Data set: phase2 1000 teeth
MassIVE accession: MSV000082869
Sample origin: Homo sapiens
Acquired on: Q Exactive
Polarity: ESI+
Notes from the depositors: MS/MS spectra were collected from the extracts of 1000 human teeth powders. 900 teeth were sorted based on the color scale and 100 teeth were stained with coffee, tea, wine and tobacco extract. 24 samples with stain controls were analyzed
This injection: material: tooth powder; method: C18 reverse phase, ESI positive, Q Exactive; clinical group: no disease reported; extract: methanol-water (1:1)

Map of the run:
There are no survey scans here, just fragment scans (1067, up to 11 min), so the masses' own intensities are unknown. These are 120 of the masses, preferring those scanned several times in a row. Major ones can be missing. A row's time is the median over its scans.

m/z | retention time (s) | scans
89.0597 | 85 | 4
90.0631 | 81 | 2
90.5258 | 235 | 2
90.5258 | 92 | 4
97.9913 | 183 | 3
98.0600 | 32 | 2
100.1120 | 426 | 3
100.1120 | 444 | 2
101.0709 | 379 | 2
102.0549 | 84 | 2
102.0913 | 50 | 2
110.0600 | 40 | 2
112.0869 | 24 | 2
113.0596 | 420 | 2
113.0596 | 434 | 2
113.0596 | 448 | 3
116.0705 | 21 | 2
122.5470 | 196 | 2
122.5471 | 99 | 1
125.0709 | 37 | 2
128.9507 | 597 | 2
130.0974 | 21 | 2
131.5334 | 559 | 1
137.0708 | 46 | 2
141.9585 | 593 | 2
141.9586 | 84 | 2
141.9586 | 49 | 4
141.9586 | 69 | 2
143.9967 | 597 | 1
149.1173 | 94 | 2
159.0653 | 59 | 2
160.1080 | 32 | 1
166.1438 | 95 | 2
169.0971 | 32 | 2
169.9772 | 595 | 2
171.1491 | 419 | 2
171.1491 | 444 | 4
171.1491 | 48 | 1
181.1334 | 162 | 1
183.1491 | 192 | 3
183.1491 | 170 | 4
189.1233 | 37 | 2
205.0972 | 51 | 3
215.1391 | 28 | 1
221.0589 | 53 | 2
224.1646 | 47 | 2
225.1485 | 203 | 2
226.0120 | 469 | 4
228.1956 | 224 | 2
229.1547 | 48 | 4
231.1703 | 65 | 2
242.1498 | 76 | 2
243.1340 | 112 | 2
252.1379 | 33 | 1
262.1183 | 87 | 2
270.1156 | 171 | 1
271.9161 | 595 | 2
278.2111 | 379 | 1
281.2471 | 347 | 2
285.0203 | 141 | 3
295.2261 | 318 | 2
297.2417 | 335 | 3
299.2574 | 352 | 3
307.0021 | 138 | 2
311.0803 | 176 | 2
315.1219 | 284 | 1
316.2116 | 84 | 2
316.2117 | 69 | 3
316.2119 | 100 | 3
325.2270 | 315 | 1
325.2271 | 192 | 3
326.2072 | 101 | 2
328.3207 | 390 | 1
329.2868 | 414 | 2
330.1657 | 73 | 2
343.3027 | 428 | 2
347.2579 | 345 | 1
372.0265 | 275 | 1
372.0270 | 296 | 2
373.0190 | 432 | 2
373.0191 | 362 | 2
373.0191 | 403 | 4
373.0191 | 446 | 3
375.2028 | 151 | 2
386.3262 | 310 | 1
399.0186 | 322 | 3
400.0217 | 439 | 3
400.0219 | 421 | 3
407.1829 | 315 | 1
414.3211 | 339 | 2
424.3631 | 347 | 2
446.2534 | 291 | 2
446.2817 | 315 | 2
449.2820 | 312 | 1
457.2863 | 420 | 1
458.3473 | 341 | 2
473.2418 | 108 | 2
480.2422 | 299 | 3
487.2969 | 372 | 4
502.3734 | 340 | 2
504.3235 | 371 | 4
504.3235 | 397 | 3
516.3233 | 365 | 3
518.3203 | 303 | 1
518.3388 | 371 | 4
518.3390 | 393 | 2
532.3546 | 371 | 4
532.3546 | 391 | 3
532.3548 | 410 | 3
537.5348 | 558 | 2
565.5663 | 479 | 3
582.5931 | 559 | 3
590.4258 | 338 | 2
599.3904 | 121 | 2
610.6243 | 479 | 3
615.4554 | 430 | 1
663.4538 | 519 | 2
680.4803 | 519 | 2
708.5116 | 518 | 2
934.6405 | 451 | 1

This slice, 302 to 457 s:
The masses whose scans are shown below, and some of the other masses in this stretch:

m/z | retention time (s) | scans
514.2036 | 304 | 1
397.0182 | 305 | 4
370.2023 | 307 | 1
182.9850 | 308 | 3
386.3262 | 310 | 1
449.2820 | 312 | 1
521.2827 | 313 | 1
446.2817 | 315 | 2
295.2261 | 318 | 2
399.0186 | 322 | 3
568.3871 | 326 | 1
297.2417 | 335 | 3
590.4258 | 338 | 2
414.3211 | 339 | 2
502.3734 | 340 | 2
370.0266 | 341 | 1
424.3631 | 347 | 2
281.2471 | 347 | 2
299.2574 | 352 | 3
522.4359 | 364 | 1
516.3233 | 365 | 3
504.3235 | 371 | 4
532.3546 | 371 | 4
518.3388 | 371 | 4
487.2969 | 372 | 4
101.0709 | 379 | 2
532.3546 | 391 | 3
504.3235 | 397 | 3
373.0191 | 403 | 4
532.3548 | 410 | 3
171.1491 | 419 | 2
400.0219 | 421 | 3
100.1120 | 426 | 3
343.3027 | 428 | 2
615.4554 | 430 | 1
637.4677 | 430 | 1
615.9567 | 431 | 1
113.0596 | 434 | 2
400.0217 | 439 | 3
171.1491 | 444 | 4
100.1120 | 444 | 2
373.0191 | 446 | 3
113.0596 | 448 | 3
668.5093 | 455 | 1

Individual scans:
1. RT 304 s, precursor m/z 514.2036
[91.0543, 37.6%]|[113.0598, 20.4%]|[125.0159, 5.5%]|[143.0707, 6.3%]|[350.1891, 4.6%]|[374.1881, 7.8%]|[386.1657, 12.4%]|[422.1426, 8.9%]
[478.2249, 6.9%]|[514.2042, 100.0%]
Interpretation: By mass alone: 143.0707 C7H11O3+, 113.0598 C6H9O2+, 91.0543 C7H7+. No confident formula. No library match.

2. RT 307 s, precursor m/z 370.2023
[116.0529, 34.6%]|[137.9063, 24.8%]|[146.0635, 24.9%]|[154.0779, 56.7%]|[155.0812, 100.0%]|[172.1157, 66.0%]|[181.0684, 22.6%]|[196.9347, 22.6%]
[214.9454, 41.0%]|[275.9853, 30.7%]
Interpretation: Ion formula probably C22H28NO4+.

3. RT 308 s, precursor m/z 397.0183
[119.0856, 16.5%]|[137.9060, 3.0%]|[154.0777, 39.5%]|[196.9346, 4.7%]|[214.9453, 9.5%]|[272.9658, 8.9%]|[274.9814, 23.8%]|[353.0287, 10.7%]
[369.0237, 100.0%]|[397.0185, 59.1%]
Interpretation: Losses from the precursor: CO to 369.0237, CO2 to 353.0287. By mass alone: 119.0856 C9H11+. Formula candidates: C19H14BrN2O3+, score 0.15. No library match.

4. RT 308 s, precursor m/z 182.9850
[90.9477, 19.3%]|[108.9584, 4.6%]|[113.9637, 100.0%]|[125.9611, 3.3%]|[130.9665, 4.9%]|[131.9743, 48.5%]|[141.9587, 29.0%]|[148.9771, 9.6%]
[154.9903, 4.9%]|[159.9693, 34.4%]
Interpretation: Likely inorganic or metal-containing ion.

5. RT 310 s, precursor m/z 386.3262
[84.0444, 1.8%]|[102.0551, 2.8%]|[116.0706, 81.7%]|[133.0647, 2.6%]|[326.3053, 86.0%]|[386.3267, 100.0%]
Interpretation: Composition C22H44NO4+; not identified further.

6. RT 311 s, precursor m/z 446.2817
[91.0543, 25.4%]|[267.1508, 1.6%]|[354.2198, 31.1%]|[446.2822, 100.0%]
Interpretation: Tentatively Strepthonium A, CC(C)(C)CC(C)(C)c1ccc(OCCOCC[N+](C)(C)Cc2ccccc2)c(Cl)c1 (C27H41ClNO2, [M]+). Class: Benzene and substituted derivatives.
Chance of each structure for C27H41ClNO2 [M]+:
  Strepthonium A, CC(C)(C)CC(C)(C)c1ccc(OCCOCC[N+](C)(C)Cc2ccccc2)c(Cl)c1: 65%
  none of these: 35%

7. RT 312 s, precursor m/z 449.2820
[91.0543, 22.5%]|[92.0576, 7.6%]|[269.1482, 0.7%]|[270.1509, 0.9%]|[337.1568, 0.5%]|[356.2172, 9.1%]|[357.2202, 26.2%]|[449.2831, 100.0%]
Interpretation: By mass alone: 91.0543 C7H7+. Formula candidates: C25H41N2O3S+, score 0.13. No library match.

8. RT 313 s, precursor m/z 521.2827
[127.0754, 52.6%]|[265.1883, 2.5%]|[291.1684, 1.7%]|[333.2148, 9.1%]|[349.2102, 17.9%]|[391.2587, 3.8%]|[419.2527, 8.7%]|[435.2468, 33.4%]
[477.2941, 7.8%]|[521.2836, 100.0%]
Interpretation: Losses from the precursor: CO2 to 477.2941. Tentatively C=C(C)C(=O)OCC(C)OC(=O)NCC(C)(C)CC(C)CCNC(=O)OCC(C)OC(=O)C(=C)C or a related isomer (C25H42N2O8, [M+Na]+).

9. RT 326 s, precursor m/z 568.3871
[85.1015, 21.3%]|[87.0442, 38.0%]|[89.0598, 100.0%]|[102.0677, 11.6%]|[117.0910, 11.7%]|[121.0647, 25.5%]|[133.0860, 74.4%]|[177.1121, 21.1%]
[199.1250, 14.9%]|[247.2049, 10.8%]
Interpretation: By mass alone: 133.0860 C6H13O3+, 121.0647 C8H9O+, 89.0598 C4H9O2+, 87.0442 C4H7O2+, 85.1015 C6H13+. Formula candidates: C28H60NO6P2+, score 0.10. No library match.

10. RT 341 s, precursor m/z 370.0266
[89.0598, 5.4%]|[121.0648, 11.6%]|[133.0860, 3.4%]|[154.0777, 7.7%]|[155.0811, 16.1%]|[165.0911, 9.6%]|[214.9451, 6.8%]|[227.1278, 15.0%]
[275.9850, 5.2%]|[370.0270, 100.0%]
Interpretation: Likely inorganic or metal-containing ion.

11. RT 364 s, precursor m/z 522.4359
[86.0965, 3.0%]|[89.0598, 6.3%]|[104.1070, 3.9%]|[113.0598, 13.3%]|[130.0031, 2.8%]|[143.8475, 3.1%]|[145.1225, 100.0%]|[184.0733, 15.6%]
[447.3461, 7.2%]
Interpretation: Likely formula C28H56O7 ([M+NH4]+, ion C28H60NO7+).

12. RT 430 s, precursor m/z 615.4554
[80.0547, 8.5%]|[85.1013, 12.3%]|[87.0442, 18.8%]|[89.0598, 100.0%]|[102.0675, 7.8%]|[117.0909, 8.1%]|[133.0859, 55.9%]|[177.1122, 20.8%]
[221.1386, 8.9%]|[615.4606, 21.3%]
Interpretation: Ion formula probably C36H64NaO6+. This scan alone may not settle the call.

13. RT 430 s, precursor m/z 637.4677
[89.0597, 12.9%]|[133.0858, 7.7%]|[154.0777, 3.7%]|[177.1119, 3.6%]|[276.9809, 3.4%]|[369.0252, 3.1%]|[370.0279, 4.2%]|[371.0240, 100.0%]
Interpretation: By mass alone: 133.0858 C6H13O3+, 89.0597 C4H9O2+. No confident formula. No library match.

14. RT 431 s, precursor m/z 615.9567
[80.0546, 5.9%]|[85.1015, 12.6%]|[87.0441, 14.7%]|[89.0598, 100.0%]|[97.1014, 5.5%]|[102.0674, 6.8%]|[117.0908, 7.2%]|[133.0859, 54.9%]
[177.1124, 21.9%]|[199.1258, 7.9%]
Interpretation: By mass alone: 133.0859 C6H13O3+, 97.1014 C7H13+, 89.0598 C4H9O2+, 87.0441 C4H7O2+, 85.1015 C6H13+. No confident formula. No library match.

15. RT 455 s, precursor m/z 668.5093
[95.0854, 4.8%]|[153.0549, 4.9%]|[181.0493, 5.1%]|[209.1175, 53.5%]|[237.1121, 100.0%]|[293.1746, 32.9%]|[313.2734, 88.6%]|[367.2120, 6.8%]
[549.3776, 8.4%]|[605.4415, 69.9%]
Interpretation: Ion formula probably C38H70NO8+.

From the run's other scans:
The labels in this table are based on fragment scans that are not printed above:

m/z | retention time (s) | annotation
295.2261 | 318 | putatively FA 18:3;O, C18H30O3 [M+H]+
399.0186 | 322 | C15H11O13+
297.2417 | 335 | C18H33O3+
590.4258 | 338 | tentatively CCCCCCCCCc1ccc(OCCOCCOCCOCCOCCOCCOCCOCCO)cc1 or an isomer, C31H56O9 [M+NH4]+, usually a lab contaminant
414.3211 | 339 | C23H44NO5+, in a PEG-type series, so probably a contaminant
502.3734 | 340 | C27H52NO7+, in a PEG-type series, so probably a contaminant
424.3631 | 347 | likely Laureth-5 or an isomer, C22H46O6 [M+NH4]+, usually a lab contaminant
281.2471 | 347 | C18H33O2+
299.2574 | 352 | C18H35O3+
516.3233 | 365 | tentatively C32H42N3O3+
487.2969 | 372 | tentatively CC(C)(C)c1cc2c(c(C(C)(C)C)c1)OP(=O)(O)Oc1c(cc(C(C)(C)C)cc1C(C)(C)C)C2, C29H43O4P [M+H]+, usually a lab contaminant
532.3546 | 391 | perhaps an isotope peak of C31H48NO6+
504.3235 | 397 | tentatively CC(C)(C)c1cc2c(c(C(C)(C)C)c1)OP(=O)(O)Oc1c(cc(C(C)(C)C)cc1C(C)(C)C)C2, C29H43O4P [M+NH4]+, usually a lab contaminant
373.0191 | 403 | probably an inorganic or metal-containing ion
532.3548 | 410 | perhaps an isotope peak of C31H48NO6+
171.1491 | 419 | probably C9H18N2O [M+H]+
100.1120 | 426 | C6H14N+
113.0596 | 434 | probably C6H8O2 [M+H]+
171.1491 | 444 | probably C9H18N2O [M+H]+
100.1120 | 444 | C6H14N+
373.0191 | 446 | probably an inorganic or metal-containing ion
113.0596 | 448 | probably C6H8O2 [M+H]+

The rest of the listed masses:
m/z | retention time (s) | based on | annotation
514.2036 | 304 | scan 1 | not assigned
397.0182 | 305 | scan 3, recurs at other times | not assigned (perhaps background, or a peak's tail)
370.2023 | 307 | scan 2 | tentatively C22H28NO4+
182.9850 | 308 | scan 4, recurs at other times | probably an inorganic or metal-containing ion (perhaps background, or a peak's tail)
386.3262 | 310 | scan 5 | C22H44NO4+
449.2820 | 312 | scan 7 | not assigned
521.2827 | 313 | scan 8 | tentatively C=C(C)C(=O)OCC(C)OC(=O)NCC(C)(C)CC(C)CCNC(=O)OCC(C)OC(=O)C(=C)C or an isomer, C25H42N2O8 [M+Na]+
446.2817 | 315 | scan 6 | tentatively Strepthonium A, C27H41ClNO2 [M]+
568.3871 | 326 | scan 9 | not assigned
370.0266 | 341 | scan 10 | probably an inorganic or metal-containing ion
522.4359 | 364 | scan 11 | probably C28H56O7 [M+NH4]+
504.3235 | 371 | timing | probably [M+NH4]+ of the molecule that gives 487.2969 (C29H43O4P), usually a lab contaminant
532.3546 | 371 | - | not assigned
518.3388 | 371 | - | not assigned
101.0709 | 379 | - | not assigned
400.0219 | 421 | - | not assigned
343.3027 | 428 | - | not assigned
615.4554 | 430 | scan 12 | tentatively C36H64NaO6+
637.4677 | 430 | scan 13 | not assigned
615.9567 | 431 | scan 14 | not assigned
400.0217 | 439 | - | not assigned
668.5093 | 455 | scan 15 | tentatively C38H70NO8+

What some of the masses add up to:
- At 372 s, 2 masses probably come from one molecule, tentatively CC(C)(C)c1cc2c(c(C(C)(C)C)c1)OP(=O)(O)Oc1c(cc(C(C)(C)C)cc1C(C)(C)C)C2 (C29H43O4P), usually a lab contaminant: 487.2969 [M+H]+ and 504.3235 [M+NH4]+.